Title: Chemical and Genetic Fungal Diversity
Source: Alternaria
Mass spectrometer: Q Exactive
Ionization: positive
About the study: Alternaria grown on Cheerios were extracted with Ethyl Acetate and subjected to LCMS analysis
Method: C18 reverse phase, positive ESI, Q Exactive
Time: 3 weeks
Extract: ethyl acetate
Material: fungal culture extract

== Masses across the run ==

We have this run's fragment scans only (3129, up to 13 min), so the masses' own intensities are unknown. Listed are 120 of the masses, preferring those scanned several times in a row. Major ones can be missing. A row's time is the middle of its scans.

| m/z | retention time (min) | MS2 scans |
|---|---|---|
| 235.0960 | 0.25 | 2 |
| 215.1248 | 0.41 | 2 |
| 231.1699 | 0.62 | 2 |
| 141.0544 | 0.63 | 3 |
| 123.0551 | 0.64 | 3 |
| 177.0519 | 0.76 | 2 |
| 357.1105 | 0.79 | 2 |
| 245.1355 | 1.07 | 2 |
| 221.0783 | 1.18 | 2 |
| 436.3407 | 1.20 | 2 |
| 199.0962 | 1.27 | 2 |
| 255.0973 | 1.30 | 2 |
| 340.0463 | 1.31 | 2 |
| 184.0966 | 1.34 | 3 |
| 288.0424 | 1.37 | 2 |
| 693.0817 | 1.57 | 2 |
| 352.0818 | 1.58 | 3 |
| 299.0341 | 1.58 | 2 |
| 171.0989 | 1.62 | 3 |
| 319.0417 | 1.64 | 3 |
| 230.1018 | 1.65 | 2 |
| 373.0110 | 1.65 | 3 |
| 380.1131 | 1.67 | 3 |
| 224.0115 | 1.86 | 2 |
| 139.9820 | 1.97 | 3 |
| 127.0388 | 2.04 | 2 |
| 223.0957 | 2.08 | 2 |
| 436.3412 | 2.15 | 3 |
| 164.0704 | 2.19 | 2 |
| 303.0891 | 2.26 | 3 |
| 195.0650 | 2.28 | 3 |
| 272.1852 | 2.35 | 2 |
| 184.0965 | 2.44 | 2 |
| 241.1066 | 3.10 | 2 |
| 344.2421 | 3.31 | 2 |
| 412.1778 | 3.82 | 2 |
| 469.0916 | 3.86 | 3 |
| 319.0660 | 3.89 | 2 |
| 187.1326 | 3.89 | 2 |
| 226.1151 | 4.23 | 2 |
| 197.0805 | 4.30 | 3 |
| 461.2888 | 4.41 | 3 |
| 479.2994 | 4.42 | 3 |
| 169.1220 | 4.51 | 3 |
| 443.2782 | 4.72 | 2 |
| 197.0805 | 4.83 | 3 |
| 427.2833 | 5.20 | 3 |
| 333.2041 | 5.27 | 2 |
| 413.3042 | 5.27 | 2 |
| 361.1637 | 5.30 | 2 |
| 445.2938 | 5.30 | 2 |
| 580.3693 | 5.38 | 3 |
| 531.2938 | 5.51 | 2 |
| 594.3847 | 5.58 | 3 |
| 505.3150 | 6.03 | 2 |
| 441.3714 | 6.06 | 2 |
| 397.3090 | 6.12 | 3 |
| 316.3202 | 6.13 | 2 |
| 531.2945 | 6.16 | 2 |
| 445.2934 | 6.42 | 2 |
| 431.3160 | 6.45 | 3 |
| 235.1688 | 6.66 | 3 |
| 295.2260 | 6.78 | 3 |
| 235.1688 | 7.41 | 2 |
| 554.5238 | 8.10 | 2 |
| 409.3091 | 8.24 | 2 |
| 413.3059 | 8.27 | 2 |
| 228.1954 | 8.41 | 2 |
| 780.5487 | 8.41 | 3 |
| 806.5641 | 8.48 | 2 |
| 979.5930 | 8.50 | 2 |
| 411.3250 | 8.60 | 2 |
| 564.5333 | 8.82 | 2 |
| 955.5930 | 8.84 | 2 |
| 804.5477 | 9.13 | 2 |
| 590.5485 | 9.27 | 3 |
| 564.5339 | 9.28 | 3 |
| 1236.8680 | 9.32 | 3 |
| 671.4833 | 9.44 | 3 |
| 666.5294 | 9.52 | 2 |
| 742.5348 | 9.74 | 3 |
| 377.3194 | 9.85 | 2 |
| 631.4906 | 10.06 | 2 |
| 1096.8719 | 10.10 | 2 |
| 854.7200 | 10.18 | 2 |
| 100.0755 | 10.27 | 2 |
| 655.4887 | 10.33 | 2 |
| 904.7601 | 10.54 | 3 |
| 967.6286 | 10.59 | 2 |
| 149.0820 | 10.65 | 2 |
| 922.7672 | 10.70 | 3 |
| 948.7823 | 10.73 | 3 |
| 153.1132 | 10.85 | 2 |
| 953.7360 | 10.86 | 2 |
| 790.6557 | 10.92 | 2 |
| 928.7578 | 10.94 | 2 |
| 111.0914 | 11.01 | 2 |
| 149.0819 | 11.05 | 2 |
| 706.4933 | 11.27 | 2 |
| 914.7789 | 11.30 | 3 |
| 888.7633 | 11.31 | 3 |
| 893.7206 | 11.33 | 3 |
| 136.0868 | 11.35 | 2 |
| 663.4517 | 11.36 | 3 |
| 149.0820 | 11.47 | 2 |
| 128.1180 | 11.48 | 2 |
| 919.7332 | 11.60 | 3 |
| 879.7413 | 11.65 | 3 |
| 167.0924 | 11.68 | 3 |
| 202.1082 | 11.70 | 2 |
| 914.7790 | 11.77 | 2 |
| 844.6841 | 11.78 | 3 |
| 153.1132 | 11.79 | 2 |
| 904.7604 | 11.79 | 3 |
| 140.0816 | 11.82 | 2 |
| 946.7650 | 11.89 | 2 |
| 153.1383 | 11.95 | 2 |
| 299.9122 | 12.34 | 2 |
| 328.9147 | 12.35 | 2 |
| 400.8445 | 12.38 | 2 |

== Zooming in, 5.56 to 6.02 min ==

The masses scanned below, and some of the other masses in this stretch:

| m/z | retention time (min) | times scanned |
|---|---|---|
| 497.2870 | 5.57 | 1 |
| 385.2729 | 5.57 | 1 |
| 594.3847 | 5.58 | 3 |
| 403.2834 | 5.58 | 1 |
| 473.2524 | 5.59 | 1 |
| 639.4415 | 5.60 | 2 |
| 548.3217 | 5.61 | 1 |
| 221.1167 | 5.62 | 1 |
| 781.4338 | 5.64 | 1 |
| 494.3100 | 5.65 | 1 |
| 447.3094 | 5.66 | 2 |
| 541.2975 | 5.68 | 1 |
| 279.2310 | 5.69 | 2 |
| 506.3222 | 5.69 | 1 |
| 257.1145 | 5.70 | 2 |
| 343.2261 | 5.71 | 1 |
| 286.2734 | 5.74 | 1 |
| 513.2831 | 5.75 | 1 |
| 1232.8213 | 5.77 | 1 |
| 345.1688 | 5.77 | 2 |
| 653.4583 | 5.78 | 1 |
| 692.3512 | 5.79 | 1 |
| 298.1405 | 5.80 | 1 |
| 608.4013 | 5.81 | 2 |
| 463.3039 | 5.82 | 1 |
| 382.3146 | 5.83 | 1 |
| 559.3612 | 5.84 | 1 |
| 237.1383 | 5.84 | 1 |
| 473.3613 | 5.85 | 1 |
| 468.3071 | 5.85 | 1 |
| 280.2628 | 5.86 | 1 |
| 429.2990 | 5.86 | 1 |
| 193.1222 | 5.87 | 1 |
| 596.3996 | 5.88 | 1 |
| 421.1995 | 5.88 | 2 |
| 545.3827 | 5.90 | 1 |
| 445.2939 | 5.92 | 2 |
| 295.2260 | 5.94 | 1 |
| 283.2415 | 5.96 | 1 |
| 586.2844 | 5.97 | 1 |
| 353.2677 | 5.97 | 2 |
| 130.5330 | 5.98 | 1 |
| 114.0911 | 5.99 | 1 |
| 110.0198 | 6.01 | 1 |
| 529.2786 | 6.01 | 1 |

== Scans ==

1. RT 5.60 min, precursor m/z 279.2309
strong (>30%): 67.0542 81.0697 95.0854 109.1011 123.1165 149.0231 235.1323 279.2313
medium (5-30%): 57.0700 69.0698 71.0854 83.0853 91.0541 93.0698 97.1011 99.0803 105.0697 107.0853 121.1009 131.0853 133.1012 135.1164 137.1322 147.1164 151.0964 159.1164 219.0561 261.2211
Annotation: Ion formula C18H31O2+; adduct and structure open. Confidence 1.00.
Peak assignments:
- m/z 57.0700 C4H9+
- m/z 67.0542 C5H7+
- m/z 69.0698 C5H9+
- m/z 71.0854 C5H11+
- m/z 81.0697 C6H9+ (loss of C12H22O2)
- m/z 83.0853 C6H11+ (loss of C12H20O2)
- m/z 91.0541 C7H7+ (loss of C11H24O2)
- m/z 93.0698 C7H9+ (loss of C11H22O2)
- m/z 95.0854 C7H11+ (loss of C11H20O2)
- m/z 97.1011 C7H13+ (loss of C11H18O2)
- m/z 99.0803 C6H11O+ (loss of C12H20O)
- m/z 105.0697 C8H9+ (loss of C10H22O2)
- m/z 107.0853 C8H11+ (loss of C10H20O2)
- m/z 109.1011 C8H13+ (loss of C10H18O2)
- m/z 123.1165 C9H15+ (loss of C9H16O2)
- m/z 131.0853 C10H11+
- m/z 133.1012 C10H13+ (loss of C8H18O2)
- m/z 135.1164 C10H15+ (loss of C8H16O2)
- m/z 137.1322 C10H17+ (loss of C8H14O2)
- m/z 147.1164 C11H15+ (loss of C7H16O2)
- m/z 261.2211 C18H29O+ (loss of H2O)
- m/z 279.2313 C18H31O2+ (precursor)

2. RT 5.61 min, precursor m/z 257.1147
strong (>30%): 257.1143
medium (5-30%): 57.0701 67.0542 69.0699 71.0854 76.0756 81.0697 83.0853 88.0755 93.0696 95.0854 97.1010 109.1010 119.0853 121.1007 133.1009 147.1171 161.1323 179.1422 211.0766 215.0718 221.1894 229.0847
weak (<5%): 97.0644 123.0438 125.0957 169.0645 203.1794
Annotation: Ion formula C14H18NaO3+; adduct and structure open. This ion alone may not settle the call. Confidence 0.93.
Peak assignments:
- m/z 57.0701 C4H9+
- m/z 67.0542 C5H7+ (loss of C9H11NaO3)
- m/z 69.0699 C5H9+ (loss of C9H9NaO3)
- m/z 71.0854 C5H11+ (loss of C9H7NaO3)
- m/z 81.0697 C6H9+ (loss of C8H9NaO3)
- m/z 83.0853 C6H11+ (loss of C8H7NaO3)
- m/z 93.0696 C7H9+ (loss of C7H9NaO3)
- m/z 95.0854 C7H11+ (loss of C7H7NaO3)
- m/z 97.0644 C6H9O+ (loss of C8H9NaO2)
- m/z 97.1010 C7H13+ (loss of C7H5NaO3)
- m/z 109.1010 C8H13+ (loss of C6H5NaO3)
- m/z 119.0853 C9H11+ (loss of C5H7NaO3)
- m/z 123.0438 C7H7O2+ (loss of C7H11NaO)
- m/z 125.0957 C8H13O+ (loss of C6H5NaO2)
- m/z 133.1009 C10H13+ (loss of C4H5NaO3)
- m/z 147.1171 C11H15+ (loss of C3H3NaO3)
- m/z 161.1323 C12H17+ (loss of C2HNaO3)
- m/z 169.0645 C12H9O+
- m/z 257.1143 C14H18NaO3+ (precursor)

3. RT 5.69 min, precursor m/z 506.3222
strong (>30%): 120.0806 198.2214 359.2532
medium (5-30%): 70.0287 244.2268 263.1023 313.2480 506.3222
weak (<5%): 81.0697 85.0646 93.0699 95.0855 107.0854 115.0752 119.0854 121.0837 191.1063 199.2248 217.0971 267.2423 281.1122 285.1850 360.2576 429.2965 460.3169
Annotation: Likely formula C27H43N3O6 ([M+H]+, ion C27H44N3O6+). Confidence 0.98.
Peak assignments:
- m/z 70.0287 C3H4NO+
- m/z 120.0806 C8H10N+
- m/z 198.2214 C13H28N+
- m/z 244.2268 C14H30NO2+
- m/z 263.1023 C13H15N2O4+
- m/z 313.2480 C17H33N2O3+ (loss of C10H11NO3)
- m/z 359.2532 C18H35N2O5+ (loss of C9H9NO)
- m/z 506.3222 C27H44N3O6+ (precursor)

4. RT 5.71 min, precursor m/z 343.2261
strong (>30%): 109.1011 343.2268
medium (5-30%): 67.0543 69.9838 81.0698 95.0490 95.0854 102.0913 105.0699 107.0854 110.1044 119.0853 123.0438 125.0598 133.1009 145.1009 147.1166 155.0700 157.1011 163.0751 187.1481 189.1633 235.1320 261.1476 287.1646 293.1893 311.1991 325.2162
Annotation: Ion formula C22H31O3+; adduct and structure open. Confidence 1.00.
Peak assignments:
- m/z 67.0543 C5H7+
- m/z 81.0698 C6H9+
- m/z 95.0490 C6H7O+
- m/z 95.0854 C7H11+
- m/z 105.0699 C8H9+
- m/z 107.0854 C8H11+
- m/z 109.1011 C8H13+
- m/z 119.0853 C9H11+
- m/z 123.0438 C7H7O2+
- m/z 125.0598 C7H9O2+
- m/z 133.1009 C10H13+
- m/z 145.1009 C11H13+ (loss of C11H18O3)
- m/z 147.1166 C11H15+ (loss of C11H16O3)
- m/z 155.0700 C8H11O3+ (loss of C14H20)
- m/z 157.1011 C12H13+ (loss of C10H18O3)
- m/z 163.0751 C10H11O2+ (loss of C12H20O)
- m/z 187.1481 C14H19+ (loss of C8H12O3)
- m/z 189.1633 C14H21+ (loss of C8H10O3)
- m/z 235.1320 C14H19O3+ (loss of C8H12)
- m/z 261.1476 C16H21O3+ (loss of C6H10)
- m/z 287.1646 C18H23O3+ (loss of C4H8)
- m/z 293.1893 C21H25O+
- m/z 311.1991 C21H27O2+ (loss of CH4O)
- m/z 325.2162 C22H29O2+ (loss of H2O)
- m/z 343.2268 C22H31O3+ (precursor)

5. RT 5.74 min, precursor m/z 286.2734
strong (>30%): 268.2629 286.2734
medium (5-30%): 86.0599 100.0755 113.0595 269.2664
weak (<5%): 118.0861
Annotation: Likely formula C17H35NO2 ([M+H]+, ion C17H36NO2+). Confidence 0.93.
Peak assignments:
- m/z 86.0599 C4H8NO+
- m/z 100.0755 C5H10NO+ (loss of C12H26O)
- m/z 113.0595 C6H9O2+
- m/z 268.2629 C17H34NO+ (loss of H2O)
- m/z 286.2734 C17H36NO2+ (precursor)

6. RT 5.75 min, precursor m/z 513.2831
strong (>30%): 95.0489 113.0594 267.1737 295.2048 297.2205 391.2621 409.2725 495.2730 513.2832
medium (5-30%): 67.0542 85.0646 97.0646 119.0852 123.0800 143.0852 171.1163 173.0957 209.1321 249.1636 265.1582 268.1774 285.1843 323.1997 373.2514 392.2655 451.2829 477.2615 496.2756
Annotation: Ion formula C30H41O7+; adduct and structure open. Confidence 0.97.
Peak assignments:
- m/z 67.0542 C5H7+
- m/z 85.0646 C5H9O+
- m/z 95.0489 C6H7O+
- m/z 97.0646 C6H9O+
- m/z 113.0594 C6H9O2+
- m/z 119.0852 C9H11+
- m/z 123.0800 C8H11O+
- m/z 143.0852 C11H11+
- m/z 171.1163 C13H15+
- m/z 173.0957 C12H13O+
- m/z 209.1321 C16H17+
- m/z 249.1636 C19H21+
- m/z 265.1582 C19H21O+
- m/z 267.1737 C19H23O+
- m/z 285.1843 C19H25O2+
- m/z 295.2048 C21H27O+
- m/z 297.2205 C21H29O+
- m/z 323.1997 C22H27O2+ (loss of C8H14O5)
- m/z 373.2514 C27H33O+ (loss of C3H8O6)
- m/z 391.2621 C27H35O2+ (loss of C3H6O5)
- m/z 409.2725 C27H37O3+ (loss of C3H4O4)
- m/z 451.2829 C29H39O4+ (loss of CH2O3)
- m/z 477.2615 C30H37O5+ (loss of 2 H2O)
- m/z 495.2730 C30H39O6+ (loss of H2O)
- m/z 513.2832 C30H41O7+ (precursor)

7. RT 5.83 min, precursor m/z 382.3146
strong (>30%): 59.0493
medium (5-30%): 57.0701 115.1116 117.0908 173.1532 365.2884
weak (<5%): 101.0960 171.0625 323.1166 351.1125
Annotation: Likely formula C19H40O6 ([M+NH4]+, ion C19H44NO6+). Confidence 0.98.
Structure candidates for C19H40O6 [M+NH4]+, most likely first:
- 0.21 5,8,11,14-tetramethyl-4,7,10,13,16-pentaoxaicosan-2-ol, CCCCOCC(C)OCC(C)OCC(C)OCC(C)OCC(C)O
- 0.10 CCCCOC(C)COC(C)COC(C)COC(C)COC(C)CO
- 0.06 CC(C)COC(C)COC(C)COC(C)COC(C)COC(C)CO
- 0.63 not listed
Peak assignments:
- m/z 57.0701 C4H9+
- m/z 59.0493 C3H7O+
- m/z 115.1116 C7H15O+
- m/z 117.0908 C6H13O2+
- m/z 173.1532 C10H21O2+
- m/z 365.2884 C19H41O6+ (loss of NH3)

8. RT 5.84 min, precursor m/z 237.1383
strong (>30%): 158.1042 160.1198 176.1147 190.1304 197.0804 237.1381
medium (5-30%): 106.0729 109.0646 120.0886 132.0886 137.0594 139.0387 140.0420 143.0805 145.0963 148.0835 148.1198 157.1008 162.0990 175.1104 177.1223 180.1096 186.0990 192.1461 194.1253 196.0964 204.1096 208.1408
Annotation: Fragments with one fitting formula: 157.1008 C12H13+, 145.0963 C6H13N2O2+.

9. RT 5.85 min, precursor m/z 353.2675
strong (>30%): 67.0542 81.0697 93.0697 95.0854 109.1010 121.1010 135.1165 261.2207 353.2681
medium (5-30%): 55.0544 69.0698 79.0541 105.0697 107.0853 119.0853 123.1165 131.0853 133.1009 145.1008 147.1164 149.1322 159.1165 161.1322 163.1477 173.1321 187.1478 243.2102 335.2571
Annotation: Ion formula C21H37O4+; adduct and structure open. Confidence 1.00.
Peak assignments:
- m/z 55.0544 C4H7+
- m/z 67.0542 C5H7+
- m/z 69.0698 C5H9+
- m/z 79.0541 C6H7+
- m/z 81.0697 C6H9+
- m/z 93.0697 C7H9+
- m/z 95.0854 C7H11+
- m/z 105.0697 C8H9+
- m/z 107.0853 C8H11+
- m/z 109.1010 C8H13+
- m/z 119.0853 C9H11+
- m/z 123.1165 C9H15+
- m/z 131.0853 C10H11+
- m/z 133.1009 C10H13+
- m/z 135.1165 C10H15+
- m/z 145.1008 C11H13+
- m/z 147.1164 C11H15+
- m/z 149.1322 C11H17+
- m/z 159.1165 C12H15+
- m/z 161.1322 C12H17+ (loss of C9H20O4)
- m/z 163.1477 C12H19+ (loss of C9H18O4)
- m/z 173.1321 C13H17+
- m/z 187.1478 C14H19+
- m/z 243.2102 C18H27+
- m/z 261.2207 C18H29O+ (loss of C3H8O3)
- m/z 335.2571 C21H35O3+ (loss of H2O)
- m/z 353.2681 C21H37O4+ (precursor)

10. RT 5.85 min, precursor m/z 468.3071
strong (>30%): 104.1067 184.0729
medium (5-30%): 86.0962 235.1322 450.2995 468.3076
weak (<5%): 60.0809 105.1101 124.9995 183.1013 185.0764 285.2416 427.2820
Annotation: lysophosphatidylcholine; LPC 14:0; C22H46NO7P; [M+H]+.
Peak assignments:
- m/z 60.0809 C3H10N+
- m/z 86.0962 C5H12N+
- m/z 104.1067 C5H14NO+
- m/z 124.9995 C2H6O4P+
- m/z 184.0729 C5H15NO4P+
- m/z 235.1322 C14H19O3+
- m/z 468.3076 C22H47NO7P+ (precursor)

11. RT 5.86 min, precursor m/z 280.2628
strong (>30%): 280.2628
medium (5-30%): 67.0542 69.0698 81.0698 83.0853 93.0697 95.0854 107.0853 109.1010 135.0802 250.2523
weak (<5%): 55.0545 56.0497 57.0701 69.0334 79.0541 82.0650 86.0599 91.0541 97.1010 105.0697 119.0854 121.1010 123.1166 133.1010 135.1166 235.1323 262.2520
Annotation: Ion formula C18H34NO+; adduct and structure open. Confidence 0.99.
Peak assignments:
- m/z 55.0545 C4H7+
- m/z 56.0497 C3H6N+
- m/z 57.0701 C4H9+
- m/z 67.0542 C5H7+
- m/z 69.0334 C4H5O+
- m/z 69.0698 C5H9+
- m/z 79.0541 C6H7+
- m/z 81.0698 C6H9+ (loss of C12H25NO)
- m/z 82.0650 C5H8N+ (loss of C13H26O)
- m/z 83.0853 C6H11+ (loss of C12H23NO)
- m/z 86.0599 C4H8NO+ (loss of C14H26)
- m/z 91.0541 C7H7+
- m/z 93.0697 C7H9+ (loss of C11H25NO)
- m/z 95.0854 C7H11+ (loss of C11H23NO)
- m/z 97.1010 C7H13+ (loss of C11H21NO)
- m/z 105.0697 C8H9+
- m/z 107.0853 C8H11+ (loss of C10H23NO)
- m/z 109.1010 C8H13+ (loss of C10H21NO)
- m/z 119.0854 C9H11+
- m/z 123.1166 C9H15+ (loss of C9H19NO)
- m/z 133.1010 C10H13+
- m/z 135.0802 C9H11O+
- m/z 135.1166 C10H15+ (loss of C8H19NO)
- m/z 250.2523 C17H32N+ (loss of CH2O)
- m/z 262.2520 C18H32N+ (loss of H2O)
- m/z 280.2628 C18H34NO+ (precursor)

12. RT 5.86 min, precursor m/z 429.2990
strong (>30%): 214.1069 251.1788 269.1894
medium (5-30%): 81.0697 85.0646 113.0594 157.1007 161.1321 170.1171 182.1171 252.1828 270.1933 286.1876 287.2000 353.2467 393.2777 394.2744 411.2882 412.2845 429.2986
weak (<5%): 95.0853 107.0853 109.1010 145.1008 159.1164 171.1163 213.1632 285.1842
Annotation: Likely formula C27H40O4 ([M+H]+, ion C27H41O4+). Confidence 0.95. Class: Steroids and steroid derivatives.
Structure candidates for C27H40O4 [M+H]+, most likely first:
- 0.11 Neoruscogenin, C=C1CCC2(OC1)OC1CC3C4CC=C5CC(O)CC(O)C5(C)C4CCC3(C)C1C2C
- 0.89 not listed
Peak assignments:
- m/z 81.0697 C6H9+
- m/z 85.0646 C5H9O+
- m/z 95.0853 C7H11+
- m/z 107.0853 C8H11+
- m/z 109.1010 C8H13+
- m/z 113.0594 C6H9O2+
- m/z 145.1008 C11H13+
- m/z 157.1007 C12H13+
- m/z 159.1164 C12H15+
- m/z 161.1321 C12H17+
- m/z 171.1163 C13H15+
- m/z 213.1632 C16H21+
- m/z 251.1788 C19H23+ (loss of C8H18O4)
- m/z 269.1894 C19H25O+ (loss of C8H16O3)
- m/z 285.1842 C19H25O2+ (loss of C8H16O2)
- m/z 287.2000 C19H27O2+ (loss of C8H14O2)
- m/z 353.2467 C24H33O2+ (loss of C3H8O2)
- m/z 393.2777 C27H37O2+ (loss of 2 H2O)
- m/z 411.2882 C27H39O3+ (loss of H2O)
- m/z 429.2986 C27H41O4+ (precursor)

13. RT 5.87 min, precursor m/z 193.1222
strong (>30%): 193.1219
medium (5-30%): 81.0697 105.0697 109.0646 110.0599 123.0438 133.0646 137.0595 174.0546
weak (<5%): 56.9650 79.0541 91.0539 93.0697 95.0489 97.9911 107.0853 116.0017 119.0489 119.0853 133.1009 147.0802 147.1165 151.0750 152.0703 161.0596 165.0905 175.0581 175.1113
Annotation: Ion formula C12H17O2+; adduct and structure open. Confidence 0.98.
Structure candidates, most likely first:
- 0.05 2-oct-2-ynyl-2H-furan-5-one, CCCCCC#CCC1C=CC(=O)O1 as [M+H]+
- 0.04 3-butyl-5,6-dihydro-4H-2-benzofuran-1-one, CCCCC1=C2CCCC=C2C(=O)O1 as [M+H]+
- 0.03 Jasmonic acid, CCC=CCC1C(=O)CCC1CC(=O)O as [M+H-H2O]+
- 0.88 not listed
Peak assignments:
- m/z 79.0541 C6H7+ (loss of C6H10O2)
- m/z 81.0697 C6H9+ (loss of C6H8O2)
- m/z 91.0539 C7H7+ (loss of C5H10O2)
- m/z 93.0697 C7H9+ (loss of C5H8O2)
- m/z 95.0489 C6H7O+ (loss of C6H10O)
- m/z 105.0697 C8H9+ (loss of C4H8O2)
- m/z 107.0853 C8H11+ (loss of C4H6O2)
- m/z 109.0646 C7H9O+ (loss of C5H8O)
- m/z 119.0489 C8H7O+ (loss of C4H10O)
- m/z 119.0853 C9H11+ (loss of C3H6O2)
- m/z 123.0438 C7H7O2+ (loss of C5H10)
- m/z 133.0646 C9H9O+ (loss of C3H8O)
- m/z 133.1009 C10H13+ (loss of C2H4O2)
- m/z 137.0595 C8H9O2+ (loss of C4H8)
- m/z 147.0802 C10H11O+ (loss of C2H6O)
- m/z 147.1165 C11H15+ (loss of CH2O2)
- m/z 151.0750 C9H11O2+ (loss of C3H6)
- m/z 165.0905 C10H13O2+ (loss of C2H4)
- m/z 175.1113 C12H15O+ (loss of H2O)
- m/z 193.1219 C12H17O2+ (precursor)

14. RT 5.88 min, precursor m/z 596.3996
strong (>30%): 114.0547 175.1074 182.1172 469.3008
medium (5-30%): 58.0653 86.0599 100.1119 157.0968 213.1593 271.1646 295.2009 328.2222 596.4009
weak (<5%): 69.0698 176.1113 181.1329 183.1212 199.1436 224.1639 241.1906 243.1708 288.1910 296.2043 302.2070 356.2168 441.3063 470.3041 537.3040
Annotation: Likely formula C30H53N5O7 ([M+H]+, ion C30H54N5O7+). Confidence 0.99.
Peak assignments:
- m/z 58.0653 C3H8N+
- m/z 86.0599 C4H8NO+
- m/z 100.1119 C6H14N+
- m/z 114.0547 C5H8NO2+
- m/z 157.0968 C7H13N2O2+
- m/z 175.1074 C7H15N2O3+
- m/z 182.1172 C10H16NO2+
- m/z 213.1593 C11H21N2O2+
- m/z 271.1646 C13H23N2O4+
- m/z 295.2009 C16H27N2O3+
- m/z 302.2070 C14H28N3O4+
- m/z 328.2222 C16H30N3O4+
- m/z 469.3008 C23H41N4O6+ (loss of C7H13NO)
- m/z 596.4009 C30H54N5O7+ (precursor)

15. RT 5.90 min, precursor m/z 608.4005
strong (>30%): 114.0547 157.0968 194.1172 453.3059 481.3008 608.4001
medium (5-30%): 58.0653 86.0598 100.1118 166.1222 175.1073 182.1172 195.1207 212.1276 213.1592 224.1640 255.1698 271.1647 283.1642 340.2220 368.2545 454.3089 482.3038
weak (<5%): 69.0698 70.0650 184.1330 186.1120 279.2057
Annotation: Likely formula C31H53N5O7 ([M+H]+, ion C31H54N5O7+). Confidence 1.00.
Structure candidates for C31H53N5O7 [M+H]+, most likely first:
- 0.07 CCC(C)C1NC(=O)C2CCCN2C(=O)C(C(C)CC)OC(=O)CCNC(=O)C(C)N(C)C(=O)C(C(C)CC)N(C)C1=O
- 0.06 CCC(C)C1N=C(O)C2CCCN2C(=O)C(CC(C)C)OC(=O)CCN=C(O)C(C)N(C)C(=O)C(C(C)CC)N(C)C1=O
- 0.87 not listed
Peak assignments:
- m/z 58.0653 C3H8N+
- m/z 70.0650 C4H8N+
- m/z 86.0598 C4H8NO+
- m/z 100.1118 C6H14N+
- m/z 114.0547 C5H8NO2+
- m/z 157.0968 C7H13N2O2+
- m/z 166.1222 C10H16NO+
- m/z 175.1073 C7H15N2O3+
- m/z 182.1172 C10H16NO2+
- m/z 184.1330 C10H18NO2+
- m/z 186.1120 C9H16NO3+
- m/z 194.1172 C11H16NO2+
- m/z 212.1276 C11H18NO3+
- m/z 213.1592 C11H21N2O2+
- m/z 224.1640 C13H22NO2+
- m/z 255.1698 C13H23N2O3+
- m/z 271.1647 C13H23N2O4+
- m/z 283.1642 C14H23N2O4+
- m/z 340.2220 C17H30N3O4+
- m/z 368.2545 C19H34N3O4+
- m/z 453.3059 C23H41N4O5+ (loss of C8H13NO2)
- m/z 481.3008 C24H41N4O6+ (loss of C7H13NO)
- m/z 608.4001 C31H54N5O7+ (precursor)

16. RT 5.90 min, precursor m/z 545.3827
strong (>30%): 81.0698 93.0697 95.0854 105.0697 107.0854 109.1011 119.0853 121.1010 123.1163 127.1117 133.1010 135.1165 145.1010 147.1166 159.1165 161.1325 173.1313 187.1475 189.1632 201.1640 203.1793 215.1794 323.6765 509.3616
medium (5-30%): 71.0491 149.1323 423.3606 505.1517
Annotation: Likely formula C33H52O6 ([M+H]+, ion C33H53O6+). Confidence 0.82.
Peak assignments:
- m/z 71.0491 C4H7O+
- m/z 81.0698 C6H9+
- m/z 93.0697 C7H9+
- m/z 95.0854 C7H11+
- m/z 105.0697 C8H9+
- m/z 107.0854 C8H11+
- m/z 109.1011 C8H13+
- m/z 119.0853 C9H11+
- m/z 123.1163 C9H15+
- m/z 127.1117 C8H15O+
- m/z 133.1010 C10H13+
- m/z 135.1165 C10H15+
- m/z 145.1010 C11H13+
- m/z 147.1166 C11H15+
- m/z 149.1323 C11H17+
- m/z 159.1165 C12H15+
- m/z 161.1325 C12H17+
- m/z 173.1313 C13H17+
- m/z 187.1475 C14H19+
- m/z 189.1632 C14H21+
- m/z 201.1640 C15H21+
- m/z 203.1793 C15H23+
- m/z 215.1794 C16H23+
- m/z 423.3606 C30H47O+ (loss of C3H6O5)
- m/z 509.3616 C33H49O4+ (loss of 2 H2O)

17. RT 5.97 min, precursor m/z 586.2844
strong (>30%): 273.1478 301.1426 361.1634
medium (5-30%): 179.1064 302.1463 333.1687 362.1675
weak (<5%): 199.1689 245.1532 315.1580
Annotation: Likely formula C28H40O12 ([M+NH4]+, ion C28H44NO12+). Confidence 0.78.
Peak assignments:
- m/z 179.1064 C11H15O2+
- m/z 199.1689 C12H23O2+
- m/z 273.1478 C17H21O3+
- m/z 301.1426 C18H21O4+
- m/z 315.1580 C19H23O4+
- m/z 333.1687 C19H25O5+
- m/z 361.1634 C20H25O6+

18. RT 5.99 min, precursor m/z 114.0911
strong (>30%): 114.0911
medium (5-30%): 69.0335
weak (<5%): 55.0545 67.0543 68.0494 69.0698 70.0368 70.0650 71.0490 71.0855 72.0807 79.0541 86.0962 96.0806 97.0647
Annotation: Ion formula C6H12NO+; adduct and structure open. Confidence 1.00.
Peak assignments:
- m/z 55.0545 C4H7+ (loss of C2H5NO)
- m/z 67.0543 C5H7+ (loss of CH5NO)
- m/z 68.0494 C4H6N+ (loss of C2H6O)
- m/z 69.0335 C4H5O+ (loss of C2H7N)
- m/z 69.0698 C5H9+ (loss of CH3NO)
- m/z 70.0650 C4H8N+ (loss of C2H4O)
- m/z 71.0490 C4H7O+ (loss of C2H5N)
- m/z 71.0855 C5H11+ (loss of HNCO)
- m/z 72.0807 C4H10N+ (loss of C2H2O)
- m/z 79.0541 C6H7+ (loss of H2O + NH3)
- m/z 86.0962 C5H12N+ (loss of CO)
- m/z 96.0806 C6H10N+ (loss of H2O)
- m/z 97.0647 C6H9O+ (loss of NH3)
- m/z 114.0911 C6H12NO+ (precursor)

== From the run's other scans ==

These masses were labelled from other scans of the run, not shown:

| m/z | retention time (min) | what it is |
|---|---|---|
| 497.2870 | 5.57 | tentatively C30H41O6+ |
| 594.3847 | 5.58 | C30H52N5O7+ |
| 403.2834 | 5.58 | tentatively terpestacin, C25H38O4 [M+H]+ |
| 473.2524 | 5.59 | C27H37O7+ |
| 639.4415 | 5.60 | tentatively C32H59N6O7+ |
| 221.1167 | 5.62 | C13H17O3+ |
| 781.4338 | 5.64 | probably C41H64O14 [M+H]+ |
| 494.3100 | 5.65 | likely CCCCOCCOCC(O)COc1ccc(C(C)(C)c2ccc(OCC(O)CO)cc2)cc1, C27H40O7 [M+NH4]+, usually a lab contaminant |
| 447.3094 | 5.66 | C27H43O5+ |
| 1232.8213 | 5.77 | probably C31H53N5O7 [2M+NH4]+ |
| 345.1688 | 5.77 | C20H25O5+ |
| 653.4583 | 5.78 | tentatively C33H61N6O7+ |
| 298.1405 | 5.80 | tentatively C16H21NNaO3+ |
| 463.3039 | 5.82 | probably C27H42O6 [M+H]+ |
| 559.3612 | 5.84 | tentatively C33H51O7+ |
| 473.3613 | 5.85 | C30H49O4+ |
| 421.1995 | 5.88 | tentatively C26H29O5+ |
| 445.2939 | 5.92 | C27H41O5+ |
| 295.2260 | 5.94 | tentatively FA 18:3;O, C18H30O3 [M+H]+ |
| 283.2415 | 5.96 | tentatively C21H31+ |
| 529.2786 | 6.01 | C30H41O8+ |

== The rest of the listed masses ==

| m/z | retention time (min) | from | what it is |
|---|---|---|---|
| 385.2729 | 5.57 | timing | probably [M+H-H2O]+ of the molecule that gives 403.2834 (tentatively terpestacin) |
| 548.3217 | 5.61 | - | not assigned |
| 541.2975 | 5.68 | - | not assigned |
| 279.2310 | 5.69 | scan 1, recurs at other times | C18H31O2+ (perhaps background, or a peak's tail) |
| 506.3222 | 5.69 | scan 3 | probably C27H43N3O6 [M+H]+ |
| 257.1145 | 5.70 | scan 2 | probably C14H18NaO3+ |
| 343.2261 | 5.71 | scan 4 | C22H31O3+ |
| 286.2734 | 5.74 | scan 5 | probably C17H35NO2 [M+H]+ |
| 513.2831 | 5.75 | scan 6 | C30H41O7+ |
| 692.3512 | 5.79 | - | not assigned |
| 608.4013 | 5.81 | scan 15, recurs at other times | probably C31H53N5O7 [M+H]+ (perhaps background, or a peak's tail) |
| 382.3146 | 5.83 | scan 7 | probably C19H40O6 [M+NH4]+ |
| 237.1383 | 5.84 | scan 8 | not assigned |
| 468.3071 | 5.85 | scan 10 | LPC 14:0, C22H46NO7P [M+H]+ |
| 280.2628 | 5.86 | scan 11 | C18H34NO+ |
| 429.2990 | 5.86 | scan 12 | probably C27H40O4 [M+H]+ |
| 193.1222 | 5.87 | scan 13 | C12H17O2+ |
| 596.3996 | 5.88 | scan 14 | probably C30H53N5O7 [M+H]+ |
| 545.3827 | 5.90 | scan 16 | probably C33H52O6 [M+H]+ |
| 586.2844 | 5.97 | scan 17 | probably C28H40O12 [M+NH4]+ |
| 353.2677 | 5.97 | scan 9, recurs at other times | C21H37O4+ (perhaps background, or a peak's tail) |
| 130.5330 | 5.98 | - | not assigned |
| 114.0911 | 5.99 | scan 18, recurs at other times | C6H12NO+ (perhaps background, or a peak's tail) |
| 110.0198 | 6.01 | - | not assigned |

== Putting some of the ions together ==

- At 5.58 min, 2 masses probably come from one molecule, tentatively terpestacin (C25H38O4): 403.2834 [M+H]+ and 385.2729 [M+H-H2O]+.